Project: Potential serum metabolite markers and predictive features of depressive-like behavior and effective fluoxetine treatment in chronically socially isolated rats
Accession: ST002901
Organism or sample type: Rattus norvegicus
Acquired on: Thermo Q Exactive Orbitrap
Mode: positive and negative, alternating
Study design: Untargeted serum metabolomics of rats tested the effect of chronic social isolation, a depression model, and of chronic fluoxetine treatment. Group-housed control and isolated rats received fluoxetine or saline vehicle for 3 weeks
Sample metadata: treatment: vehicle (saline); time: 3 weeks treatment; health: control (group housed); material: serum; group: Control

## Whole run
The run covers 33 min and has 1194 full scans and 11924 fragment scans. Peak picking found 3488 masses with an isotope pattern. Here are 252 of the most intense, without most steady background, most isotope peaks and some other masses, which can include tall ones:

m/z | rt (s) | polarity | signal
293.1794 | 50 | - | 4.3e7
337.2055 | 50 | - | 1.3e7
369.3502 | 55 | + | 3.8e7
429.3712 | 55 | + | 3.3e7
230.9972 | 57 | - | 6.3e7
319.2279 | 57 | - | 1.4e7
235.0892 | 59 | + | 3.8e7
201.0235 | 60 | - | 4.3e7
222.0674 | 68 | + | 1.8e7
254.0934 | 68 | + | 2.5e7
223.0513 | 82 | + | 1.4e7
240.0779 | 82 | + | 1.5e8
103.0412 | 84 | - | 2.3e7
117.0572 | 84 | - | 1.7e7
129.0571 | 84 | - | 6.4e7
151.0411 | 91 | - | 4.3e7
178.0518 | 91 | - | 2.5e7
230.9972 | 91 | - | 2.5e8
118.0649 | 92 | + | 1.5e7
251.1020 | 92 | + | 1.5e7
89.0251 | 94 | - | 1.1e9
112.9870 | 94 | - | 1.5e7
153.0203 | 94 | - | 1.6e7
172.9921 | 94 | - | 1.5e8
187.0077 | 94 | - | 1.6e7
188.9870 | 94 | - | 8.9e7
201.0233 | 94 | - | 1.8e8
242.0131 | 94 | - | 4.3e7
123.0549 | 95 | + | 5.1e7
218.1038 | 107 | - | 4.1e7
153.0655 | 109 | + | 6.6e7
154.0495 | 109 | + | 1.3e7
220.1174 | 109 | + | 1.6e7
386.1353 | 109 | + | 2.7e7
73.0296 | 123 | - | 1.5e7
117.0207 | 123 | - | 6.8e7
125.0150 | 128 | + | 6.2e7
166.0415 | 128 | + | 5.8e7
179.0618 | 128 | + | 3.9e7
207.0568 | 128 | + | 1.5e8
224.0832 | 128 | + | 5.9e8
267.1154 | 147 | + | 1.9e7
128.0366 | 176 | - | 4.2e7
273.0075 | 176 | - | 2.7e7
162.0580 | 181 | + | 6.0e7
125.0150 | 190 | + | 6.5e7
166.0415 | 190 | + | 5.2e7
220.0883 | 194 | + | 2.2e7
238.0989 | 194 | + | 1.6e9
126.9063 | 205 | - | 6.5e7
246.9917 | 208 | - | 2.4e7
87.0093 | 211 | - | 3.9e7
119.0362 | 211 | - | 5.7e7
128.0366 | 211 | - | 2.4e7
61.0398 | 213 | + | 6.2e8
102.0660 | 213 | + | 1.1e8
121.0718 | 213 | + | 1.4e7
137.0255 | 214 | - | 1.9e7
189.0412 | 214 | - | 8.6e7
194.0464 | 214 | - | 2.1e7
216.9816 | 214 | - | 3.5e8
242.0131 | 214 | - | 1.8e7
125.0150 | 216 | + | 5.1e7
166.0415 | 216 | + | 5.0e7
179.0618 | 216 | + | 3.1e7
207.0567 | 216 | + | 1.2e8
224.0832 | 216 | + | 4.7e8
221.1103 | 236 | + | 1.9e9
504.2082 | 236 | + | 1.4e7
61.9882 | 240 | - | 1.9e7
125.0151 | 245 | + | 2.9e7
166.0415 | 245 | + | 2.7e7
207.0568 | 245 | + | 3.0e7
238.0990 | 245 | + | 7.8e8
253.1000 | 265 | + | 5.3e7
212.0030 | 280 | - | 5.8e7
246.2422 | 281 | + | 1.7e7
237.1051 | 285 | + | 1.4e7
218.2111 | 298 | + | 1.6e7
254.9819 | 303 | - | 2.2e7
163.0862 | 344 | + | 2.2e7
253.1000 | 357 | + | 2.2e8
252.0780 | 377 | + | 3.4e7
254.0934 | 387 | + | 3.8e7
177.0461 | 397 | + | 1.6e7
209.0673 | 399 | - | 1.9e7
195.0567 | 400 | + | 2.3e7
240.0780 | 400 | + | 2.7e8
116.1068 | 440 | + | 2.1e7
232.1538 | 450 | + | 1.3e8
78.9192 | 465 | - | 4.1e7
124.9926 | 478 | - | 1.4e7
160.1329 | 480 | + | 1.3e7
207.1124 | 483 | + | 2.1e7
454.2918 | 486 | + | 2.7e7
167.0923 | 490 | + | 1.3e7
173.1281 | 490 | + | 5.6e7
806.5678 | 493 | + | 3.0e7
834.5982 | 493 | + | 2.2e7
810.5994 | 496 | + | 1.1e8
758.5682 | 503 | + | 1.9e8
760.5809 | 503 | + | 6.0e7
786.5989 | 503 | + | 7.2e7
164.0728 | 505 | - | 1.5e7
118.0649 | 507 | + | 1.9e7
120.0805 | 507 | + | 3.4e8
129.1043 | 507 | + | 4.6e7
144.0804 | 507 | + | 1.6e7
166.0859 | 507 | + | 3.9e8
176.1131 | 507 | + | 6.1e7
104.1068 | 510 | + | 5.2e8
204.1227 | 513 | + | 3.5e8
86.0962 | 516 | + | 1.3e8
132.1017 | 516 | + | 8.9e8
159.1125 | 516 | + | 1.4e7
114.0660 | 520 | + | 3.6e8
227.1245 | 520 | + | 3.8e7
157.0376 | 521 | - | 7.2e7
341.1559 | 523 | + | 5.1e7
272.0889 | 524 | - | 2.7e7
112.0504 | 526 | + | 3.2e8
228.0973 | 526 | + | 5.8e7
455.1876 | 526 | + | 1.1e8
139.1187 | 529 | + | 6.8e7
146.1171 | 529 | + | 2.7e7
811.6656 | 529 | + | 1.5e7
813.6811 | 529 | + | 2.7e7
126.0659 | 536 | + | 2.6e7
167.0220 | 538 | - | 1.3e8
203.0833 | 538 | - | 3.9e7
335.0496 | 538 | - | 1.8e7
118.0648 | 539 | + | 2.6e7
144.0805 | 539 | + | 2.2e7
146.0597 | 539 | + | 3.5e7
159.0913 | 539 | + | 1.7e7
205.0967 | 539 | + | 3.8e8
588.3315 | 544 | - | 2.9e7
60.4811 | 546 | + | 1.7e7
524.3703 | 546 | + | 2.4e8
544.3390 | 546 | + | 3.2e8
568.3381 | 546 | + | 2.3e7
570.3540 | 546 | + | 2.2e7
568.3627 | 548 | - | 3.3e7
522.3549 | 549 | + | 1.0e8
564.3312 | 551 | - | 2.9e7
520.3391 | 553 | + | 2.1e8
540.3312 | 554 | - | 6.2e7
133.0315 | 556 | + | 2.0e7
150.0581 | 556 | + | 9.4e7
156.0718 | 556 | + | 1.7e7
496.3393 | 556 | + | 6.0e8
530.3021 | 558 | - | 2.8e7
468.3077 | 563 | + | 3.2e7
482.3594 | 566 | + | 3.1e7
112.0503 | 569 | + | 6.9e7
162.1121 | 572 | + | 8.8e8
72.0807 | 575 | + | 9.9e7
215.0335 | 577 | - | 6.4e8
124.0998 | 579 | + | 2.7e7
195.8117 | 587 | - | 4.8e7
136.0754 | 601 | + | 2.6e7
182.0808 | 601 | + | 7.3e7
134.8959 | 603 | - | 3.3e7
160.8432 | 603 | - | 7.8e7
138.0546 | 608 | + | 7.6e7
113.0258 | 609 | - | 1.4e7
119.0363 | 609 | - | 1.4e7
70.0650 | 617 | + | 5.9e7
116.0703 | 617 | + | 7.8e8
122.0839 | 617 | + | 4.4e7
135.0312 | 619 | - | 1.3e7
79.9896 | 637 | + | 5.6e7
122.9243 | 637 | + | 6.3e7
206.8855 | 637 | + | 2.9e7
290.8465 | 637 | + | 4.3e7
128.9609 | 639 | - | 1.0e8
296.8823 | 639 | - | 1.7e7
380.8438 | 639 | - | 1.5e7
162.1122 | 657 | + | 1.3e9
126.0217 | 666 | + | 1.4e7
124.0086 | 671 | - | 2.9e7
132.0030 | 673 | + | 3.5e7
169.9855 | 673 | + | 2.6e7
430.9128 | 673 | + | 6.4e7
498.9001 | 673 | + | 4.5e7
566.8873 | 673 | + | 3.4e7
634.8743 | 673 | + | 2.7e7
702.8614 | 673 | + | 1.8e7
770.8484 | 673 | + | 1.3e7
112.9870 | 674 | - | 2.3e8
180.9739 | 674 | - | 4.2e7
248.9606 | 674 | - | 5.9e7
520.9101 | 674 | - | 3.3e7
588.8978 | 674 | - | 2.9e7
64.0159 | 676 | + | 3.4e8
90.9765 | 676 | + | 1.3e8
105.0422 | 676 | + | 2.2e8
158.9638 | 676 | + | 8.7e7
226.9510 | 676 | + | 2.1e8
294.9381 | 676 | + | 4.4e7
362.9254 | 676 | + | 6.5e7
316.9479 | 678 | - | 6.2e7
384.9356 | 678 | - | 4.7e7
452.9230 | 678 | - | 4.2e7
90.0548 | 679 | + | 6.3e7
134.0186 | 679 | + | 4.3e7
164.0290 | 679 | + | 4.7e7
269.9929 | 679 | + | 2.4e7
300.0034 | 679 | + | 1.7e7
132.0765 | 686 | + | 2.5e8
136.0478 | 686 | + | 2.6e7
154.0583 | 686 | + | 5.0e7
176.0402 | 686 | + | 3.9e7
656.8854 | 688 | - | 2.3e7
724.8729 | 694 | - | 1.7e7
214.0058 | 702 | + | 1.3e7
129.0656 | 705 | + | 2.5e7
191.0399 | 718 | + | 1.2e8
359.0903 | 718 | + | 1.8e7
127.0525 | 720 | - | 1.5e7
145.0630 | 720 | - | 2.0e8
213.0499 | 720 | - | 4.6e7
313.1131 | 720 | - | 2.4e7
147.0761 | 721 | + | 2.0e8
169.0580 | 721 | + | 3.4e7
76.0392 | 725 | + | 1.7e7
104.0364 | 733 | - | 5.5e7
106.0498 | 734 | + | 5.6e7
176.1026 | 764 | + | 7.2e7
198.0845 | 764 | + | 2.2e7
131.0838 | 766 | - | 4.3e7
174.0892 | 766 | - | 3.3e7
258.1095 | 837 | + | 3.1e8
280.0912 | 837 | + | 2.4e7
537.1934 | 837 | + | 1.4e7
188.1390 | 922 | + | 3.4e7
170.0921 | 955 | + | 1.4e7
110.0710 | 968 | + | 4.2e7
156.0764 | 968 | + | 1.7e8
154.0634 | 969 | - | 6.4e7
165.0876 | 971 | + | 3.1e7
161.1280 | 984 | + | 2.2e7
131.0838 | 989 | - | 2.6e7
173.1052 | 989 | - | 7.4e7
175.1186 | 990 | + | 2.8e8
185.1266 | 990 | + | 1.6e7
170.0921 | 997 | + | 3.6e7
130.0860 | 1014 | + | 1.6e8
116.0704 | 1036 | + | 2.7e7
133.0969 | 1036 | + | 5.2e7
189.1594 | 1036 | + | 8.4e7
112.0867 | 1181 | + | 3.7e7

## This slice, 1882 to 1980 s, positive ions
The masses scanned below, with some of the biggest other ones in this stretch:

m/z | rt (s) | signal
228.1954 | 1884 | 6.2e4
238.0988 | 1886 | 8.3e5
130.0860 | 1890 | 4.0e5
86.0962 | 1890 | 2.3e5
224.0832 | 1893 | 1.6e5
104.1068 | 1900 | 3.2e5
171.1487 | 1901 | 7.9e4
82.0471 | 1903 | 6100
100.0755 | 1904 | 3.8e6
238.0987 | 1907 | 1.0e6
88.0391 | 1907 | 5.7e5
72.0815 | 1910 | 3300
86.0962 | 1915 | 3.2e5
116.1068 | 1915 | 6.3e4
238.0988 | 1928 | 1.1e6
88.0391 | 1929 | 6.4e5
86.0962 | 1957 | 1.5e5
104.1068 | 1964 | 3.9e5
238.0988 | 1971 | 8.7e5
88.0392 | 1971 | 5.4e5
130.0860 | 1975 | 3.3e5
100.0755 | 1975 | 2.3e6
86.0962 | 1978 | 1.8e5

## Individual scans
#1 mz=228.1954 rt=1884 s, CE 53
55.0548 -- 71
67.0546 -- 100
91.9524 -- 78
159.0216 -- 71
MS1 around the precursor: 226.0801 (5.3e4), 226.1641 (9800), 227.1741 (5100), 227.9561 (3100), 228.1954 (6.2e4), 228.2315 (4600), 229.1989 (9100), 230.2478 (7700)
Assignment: The ion is C13H26NO2+.
Peak assignments:
- 67.0546: C5H7+ loss of C8H19NO2
- 55.0548: C4H7+ loss of C9H19NO2

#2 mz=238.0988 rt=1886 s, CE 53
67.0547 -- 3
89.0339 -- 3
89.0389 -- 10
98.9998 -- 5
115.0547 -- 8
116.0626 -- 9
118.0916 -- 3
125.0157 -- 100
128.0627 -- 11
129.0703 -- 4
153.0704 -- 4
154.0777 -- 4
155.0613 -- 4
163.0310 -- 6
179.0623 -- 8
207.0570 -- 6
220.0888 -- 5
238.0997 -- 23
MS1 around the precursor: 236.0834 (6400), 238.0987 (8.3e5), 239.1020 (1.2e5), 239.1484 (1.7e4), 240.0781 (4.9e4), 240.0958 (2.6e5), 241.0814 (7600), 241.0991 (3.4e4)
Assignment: Formula C13H16ClNO, ion [M+H]+. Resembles Ketamine (CNC1(c2ccccc2Cl)CCCCC1=O) but not peak for peak; possibly an isomer. Belongs to Benzenoids > Benzene and substituted derivatives.
Peak assignments:
- 238.0997: precursor
- 163.0310: C10H8Cl+ loss of C3H9NO
- 129.0703: C10H9+ loss of C3H8ClNO
- 128.0627: C10H8+•
- 125.0157: C7H6Cl+ loss of C6H11NO
- 115.0547: C9H7+ loss of C4H10ClNO
- 98.9998: C5H4Cl+ loss of C8H13NO
- 89.0389: C7H5+ loss of C6H12ClNO
- 67.0547: C5H7+ loss of C8H10ClNO

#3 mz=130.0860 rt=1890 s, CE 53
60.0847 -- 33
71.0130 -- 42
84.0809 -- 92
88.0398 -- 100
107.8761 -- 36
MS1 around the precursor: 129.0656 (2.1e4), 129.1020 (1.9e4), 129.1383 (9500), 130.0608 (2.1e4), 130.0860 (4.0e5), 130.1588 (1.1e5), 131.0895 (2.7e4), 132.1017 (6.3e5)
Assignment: The ion is C6H12NO2+. Class: Carboxylic acids and derivatives.
Peak assignments:
- 88.0398: C3H6NO2+ loss of C3H6
- 84.0809: C5H10N+ loss of CH2O2
- 71.0130: C3H3O2+ loss of C3H9N

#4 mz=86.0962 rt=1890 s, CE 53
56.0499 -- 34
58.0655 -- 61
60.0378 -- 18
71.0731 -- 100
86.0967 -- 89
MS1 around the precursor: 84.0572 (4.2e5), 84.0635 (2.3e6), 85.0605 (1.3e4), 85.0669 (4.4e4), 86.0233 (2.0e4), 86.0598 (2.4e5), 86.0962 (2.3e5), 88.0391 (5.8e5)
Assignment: The ion is C5H12N+. Class: Organonitrogen compounds.
Peak assignments:
- 86.0967: precursor
- 58.0655: C3H8N+ loss of C2H4
- 56.0499: C3H6N+ loss of C2H6

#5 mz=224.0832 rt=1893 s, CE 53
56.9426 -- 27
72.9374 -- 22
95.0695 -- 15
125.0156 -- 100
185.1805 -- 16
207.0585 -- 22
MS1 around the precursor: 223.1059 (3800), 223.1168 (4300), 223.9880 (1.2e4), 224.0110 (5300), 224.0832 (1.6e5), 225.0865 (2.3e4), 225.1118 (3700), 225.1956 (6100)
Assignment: The ion is C12H15ClNO+.
Peak assignments:
- 207.0585: C12H12ClO+ loss of NH3
- 125.0156: C7H6Cl+ loss of C5H9NO

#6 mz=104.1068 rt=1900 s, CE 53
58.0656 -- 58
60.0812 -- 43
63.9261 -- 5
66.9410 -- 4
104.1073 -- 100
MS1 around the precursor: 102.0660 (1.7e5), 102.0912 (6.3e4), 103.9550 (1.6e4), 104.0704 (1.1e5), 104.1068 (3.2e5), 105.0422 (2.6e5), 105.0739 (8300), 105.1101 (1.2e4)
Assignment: The ion is C5H14NO+.
Peak assignments:
- 104.1073: precursor
- 60.0812: C3H10N+ loss of C2H4O
- 58.0656: C3H8N+ loss of C2H6O

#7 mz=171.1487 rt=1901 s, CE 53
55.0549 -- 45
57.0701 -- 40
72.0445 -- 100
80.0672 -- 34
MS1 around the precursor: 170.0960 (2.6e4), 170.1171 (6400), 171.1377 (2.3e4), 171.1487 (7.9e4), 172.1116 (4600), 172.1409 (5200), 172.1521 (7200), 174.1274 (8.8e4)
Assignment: The ion is C9H19N2O+.
Candidates for C9H18N2O [M+H]+, with the chance of each:
- 3-Cyclohexyl-1,1-dimethylurea, CN(C)C(=O)NC1CCCCC1 (25%)
- not listed (75%)
Peak assignments:
- 72.0445: C3H6NO+ loss of C6H13N
- 57.0701: C4H9+ loss of C5H10N2O
- 55.0549: C4H7+ loss of C5H12N2O

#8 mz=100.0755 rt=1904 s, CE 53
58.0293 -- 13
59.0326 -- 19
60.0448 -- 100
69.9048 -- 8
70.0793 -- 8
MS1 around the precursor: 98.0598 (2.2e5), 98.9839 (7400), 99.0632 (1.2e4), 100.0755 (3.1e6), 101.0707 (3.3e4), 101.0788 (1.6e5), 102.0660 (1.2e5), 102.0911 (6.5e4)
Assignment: The ion is C5H10NO+.
Peak assignments:
- 60.0448: C2H6NO+ loss of C3H4
- 58.0293: C2H4NO+ loss of C3H6

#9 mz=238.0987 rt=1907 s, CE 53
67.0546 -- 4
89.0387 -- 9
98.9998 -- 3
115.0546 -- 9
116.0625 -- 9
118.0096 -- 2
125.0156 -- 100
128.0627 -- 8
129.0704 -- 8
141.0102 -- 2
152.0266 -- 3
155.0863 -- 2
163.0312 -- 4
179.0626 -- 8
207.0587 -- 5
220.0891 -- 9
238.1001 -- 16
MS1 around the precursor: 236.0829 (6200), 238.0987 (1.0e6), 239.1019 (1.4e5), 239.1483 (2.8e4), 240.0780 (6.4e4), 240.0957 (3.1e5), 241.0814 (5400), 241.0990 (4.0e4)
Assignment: C13H16ClNO, [M+H]+: Ketamine or an isomer (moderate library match). CNC1(c2ccccc2Cl)CCCCC1=O.
Peak assignments:
- 238.1001: precursor
- 163.0312: C10H8Cl+ loss of C3H9NO
- 152.0266: C8H7ClN+ loss of C5H10O
- 141.0102: C7H6ClO+ loss of C6H11N
- 129.0704: C10H9+ loss of C3H8ClNO
- 125.0156: C7H6Cl+ loss of C6H11NO
- 115.0546: C9H7+ loss of C4H10ClNO
- 98.9998: C5H4Cl+ loss of C8H13NO
- 89.0387: C7H5+ loss of C6H12ClNO
- 67.0546: C5H7+ loss of C8H10ClNO

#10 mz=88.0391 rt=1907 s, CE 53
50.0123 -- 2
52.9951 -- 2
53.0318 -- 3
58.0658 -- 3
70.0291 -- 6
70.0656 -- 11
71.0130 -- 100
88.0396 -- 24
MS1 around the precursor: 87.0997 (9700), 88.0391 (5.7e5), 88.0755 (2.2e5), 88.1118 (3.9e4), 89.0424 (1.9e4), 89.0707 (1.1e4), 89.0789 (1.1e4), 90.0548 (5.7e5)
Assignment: The ion is C3H6NO2+.
Peak assignments:
- 88.0396: precursor
- 71.0130: C3H3O2+ loss of NH3
- 70.0291: C3H4NO+ loss of H2O

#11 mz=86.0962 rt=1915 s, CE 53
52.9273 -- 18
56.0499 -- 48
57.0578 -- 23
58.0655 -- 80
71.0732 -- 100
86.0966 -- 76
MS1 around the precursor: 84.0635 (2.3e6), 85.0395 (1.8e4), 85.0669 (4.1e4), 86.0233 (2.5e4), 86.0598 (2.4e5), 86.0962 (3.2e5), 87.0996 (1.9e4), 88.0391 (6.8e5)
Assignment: The ion is C5H12N+. Class: Organonitrogen compounds.
Peak assignments:
- 86.0966: precursor
- 58.0655: C3H8N+ loss of C2H4
- 56.0499: C3H6N+ loss of C2H6

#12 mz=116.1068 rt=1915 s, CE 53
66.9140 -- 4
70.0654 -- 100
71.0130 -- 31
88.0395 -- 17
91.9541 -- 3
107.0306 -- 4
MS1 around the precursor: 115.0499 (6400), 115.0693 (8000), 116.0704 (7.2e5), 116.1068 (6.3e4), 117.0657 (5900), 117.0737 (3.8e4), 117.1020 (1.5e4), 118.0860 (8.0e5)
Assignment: The ion is C6H14NO+.
Peak assignments:
- 70.0654: C4H8N+ loss of C2H6O

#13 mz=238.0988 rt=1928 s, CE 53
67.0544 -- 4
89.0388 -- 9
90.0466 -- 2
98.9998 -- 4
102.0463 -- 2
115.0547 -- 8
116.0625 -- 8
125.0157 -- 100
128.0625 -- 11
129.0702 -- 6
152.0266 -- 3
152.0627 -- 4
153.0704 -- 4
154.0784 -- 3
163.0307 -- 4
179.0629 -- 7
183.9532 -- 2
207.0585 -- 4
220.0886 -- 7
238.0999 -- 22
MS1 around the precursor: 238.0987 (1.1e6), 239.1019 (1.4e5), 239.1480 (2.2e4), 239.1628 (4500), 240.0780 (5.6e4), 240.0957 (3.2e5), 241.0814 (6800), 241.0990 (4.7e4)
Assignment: The ion is C13H17ClNO+. Class: Benzene and substituted derivatives.
Peak assignments:
- 238.0999: precursor
- 220.0886: C13H15ClN+ loss of H2O
- 179.0629: C11H12Cl+ loss of C2H5NO
- 163.0307: C10H8Cl+ loss of C3H9NO
- 129.0702: C10H9+ loss of C3H8ClNO
- 128.0625: C10H8+•
- 125.0157: C7H6Cl+ loss of C6H11NO
- 115.0547: C9H7+ loss of C4H10ClNO
- 89.0388: C7H5+ loss of C6H12ClNO

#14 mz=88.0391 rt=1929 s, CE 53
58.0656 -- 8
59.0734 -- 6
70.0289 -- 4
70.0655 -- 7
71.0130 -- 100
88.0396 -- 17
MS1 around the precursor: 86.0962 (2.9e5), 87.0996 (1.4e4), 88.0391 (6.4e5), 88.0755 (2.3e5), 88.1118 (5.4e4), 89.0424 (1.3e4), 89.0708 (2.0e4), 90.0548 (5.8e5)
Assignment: The ion is C3H6NO2+.
Peak assignments:
- 88.0396: precursor
- 71.0130: C3H3O2+ loss of NH3

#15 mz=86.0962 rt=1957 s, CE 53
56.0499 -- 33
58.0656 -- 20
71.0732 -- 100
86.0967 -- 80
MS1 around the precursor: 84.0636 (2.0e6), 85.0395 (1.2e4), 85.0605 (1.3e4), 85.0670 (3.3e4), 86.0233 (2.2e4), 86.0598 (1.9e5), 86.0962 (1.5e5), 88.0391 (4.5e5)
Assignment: The ion is C5H12N+. Class: Organonitrogen compounds.
Peak assignments:
- 86.0967: precursor
- 58.0656: C3H8N+ loss of C2H4
- 56.0499: C3H6N+ loss of C2H6

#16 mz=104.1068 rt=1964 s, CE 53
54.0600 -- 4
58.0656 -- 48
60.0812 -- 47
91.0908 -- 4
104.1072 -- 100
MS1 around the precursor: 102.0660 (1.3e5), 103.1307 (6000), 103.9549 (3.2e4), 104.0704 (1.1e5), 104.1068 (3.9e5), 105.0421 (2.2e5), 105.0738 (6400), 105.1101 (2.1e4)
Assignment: The ion is C5H14NO+. Class: Organonitrogen compounds.
Peak assignments:
- 104.1072: precursor
- 60.0812: C3H10N+ loss of C2H4O
- 58.0656: C3H8N+ loss of C2H6O

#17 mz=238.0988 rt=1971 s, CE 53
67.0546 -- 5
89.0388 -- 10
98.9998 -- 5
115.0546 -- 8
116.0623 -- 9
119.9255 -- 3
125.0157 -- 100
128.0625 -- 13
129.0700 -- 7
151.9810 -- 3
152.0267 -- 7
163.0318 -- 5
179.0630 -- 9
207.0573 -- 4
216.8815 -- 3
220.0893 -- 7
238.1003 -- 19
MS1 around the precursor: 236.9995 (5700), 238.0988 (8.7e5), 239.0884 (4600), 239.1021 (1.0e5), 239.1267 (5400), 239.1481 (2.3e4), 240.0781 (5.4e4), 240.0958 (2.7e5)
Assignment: Level 3: C13H16ClNO | [M+H]+ | Ketamine or isomer | CNC1(c2ccccc2Cl)CCCCC1=O.
Peak assignments:
- 238.1003: precursor
- 163.0318: C10H8Cl+ loss of C3H9NO
- 152.0267: C8H7ClN+ loss of C5H10O
- 129.0700: C10H9+ loss of C3H8ClNO
- 128.0625: C10H8+•
- 125.0157: C7H6Cl+ loss of C6H11NO
- 115.0546: C9H7+ loss of C4H10ClNO
- 98.9998: C5H4Cl+ loss of C8H13NO
- 89.0388: C7H5+ loss of C6H12ClNO
- 67.0546: C5H7+ loss of C8H10ClNO

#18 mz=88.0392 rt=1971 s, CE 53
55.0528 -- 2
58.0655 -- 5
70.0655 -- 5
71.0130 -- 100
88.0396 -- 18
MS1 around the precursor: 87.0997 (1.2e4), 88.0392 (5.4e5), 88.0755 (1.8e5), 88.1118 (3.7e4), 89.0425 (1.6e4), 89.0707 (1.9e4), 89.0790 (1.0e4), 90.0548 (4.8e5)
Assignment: The ion is C3H6NO2+.
Peak assignments:
- 88.0396: precursor
- 71.0130: C3H3O2+ loss of NH3

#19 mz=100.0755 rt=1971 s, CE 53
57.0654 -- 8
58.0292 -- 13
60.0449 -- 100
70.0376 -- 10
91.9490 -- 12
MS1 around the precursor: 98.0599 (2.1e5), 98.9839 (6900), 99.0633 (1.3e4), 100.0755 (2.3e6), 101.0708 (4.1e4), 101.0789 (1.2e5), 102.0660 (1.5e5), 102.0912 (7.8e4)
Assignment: The ion is C5H10NO+.
Peak assignments:
- 60.0449: C2H6NO+ loss of C3H4
- 58.0292: C2H4NO+ loss of C3H6

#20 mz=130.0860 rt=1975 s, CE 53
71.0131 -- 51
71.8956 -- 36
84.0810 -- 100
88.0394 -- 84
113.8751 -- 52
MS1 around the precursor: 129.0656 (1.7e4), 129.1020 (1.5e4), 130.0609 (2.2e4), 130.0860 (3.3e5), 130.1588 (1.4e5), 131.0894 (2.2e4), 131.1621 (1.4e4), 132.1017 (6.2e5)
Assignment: The ion is C6H12NO2+. Class: Carboxylic acids and derivatives.
Candidates for C6H11NO2 [M+H]+, with the chance of each:
- 2-(propan-2-ylamino)prop-2-enoic acid, C=C(NC(C)C)C(=O)O (6%)
- Coronamic acid, CCC1CC1(N)C(=O)O (4%)
- not listed (90%)
Peak assignments:
- 88.0394: C3H6NO2+ loss of C3H6
- 84.0810: C5H10N+ loss of CH2O2
- 71.0131: C3H3O2+ loss of C3H9N

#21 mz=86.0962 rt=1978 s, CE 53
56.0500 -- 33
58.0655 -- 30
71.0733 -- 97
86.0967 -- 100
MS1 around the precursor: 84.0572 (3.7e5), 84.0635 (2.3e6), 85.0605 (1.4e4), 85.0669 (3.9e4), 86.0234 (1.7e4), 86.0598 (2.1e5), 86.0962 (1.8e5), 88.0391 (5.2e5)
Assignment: The ion is C5H12N+. Class: Organonitrogen compounds.
Peak assignments:
- 86.0967: precursor
- 58.0655: C3H8N+ loss of C2H4
- 56.0500: C3H6N+ loss of C2H6

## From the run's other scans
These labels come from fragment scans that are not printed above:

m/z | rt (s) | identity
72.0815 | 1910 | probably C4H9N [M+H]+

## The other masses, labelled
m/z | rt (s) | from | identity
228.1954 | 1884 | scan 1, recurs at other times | C13H26NO2+ (perhaps background, or a peak's tail)
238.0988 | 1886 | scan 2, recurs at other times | tentatively Ketamine or an isomer, C13H16ClNO [M+H]+ (perhaps background, or a peak's tail)
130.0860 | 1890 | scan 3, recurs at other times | C6H12NO2+ (perhaps background, or a peak's tail)
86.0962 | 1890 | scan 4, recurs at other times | C5H12N+ (perhaps background, or a peak's tail)
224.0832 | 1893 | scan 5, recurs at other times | C12H15ClNO+ (perhaps background, or a peak's tail)
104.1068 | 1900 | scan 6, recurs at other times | C5H14NO+ (perhaps background, or a peak's tail)
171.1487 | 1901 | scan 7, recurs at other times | C9H19N2O+ (perhaps background, or a peak's tail)
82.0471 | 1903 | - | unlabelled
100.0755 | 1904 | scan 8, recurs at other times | C5H10NO+ (perhaps background, or a peak's tail)
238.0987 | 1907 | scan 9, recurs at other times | tentatively Ketamine or an isomer, C13H16ClNO [M+H]+ (perhaps background, or a peak's tail)
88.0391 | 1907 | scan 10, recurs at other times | C3H6NO2+ (perhaps background, or a peak's tail)
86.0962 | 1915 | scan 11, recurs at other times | C5H12N+ (perhaps background, or a peak's tail)
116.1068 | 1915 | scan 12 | C6H14NO+
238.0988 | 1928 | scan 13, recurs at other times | C13H17ClNO+ (perhaps background, or a peak's tail)
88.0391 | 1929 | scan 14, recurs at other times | C3H6NO2+ (perhaps background, or a peak's tail)
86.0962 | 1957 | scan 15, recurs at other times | C5H12N+ (perhaps background, or a peak's tail)
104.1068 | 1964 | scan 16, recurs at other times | C5H14NO+ (perhaps background, or a peak's tail)
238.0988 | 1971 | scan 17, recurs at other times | tentatively Ketamine or an isomer, C13H16ClNO [M+H]+ (perhaps background, or a peak's tail)
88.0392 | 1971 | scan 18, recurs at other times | C3H6NO2+ (perhaps background, or a peak's tail)
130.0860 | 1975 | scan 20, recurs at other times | C6H12NO2+ (perhaps background, or a peak's tail)
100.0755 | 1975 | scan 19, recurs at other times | C5H10NO+ (perhaps background, or a peak's tail)
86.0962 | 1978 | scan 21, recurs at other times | C5H12N+ (perhaps background, or a peak's tail)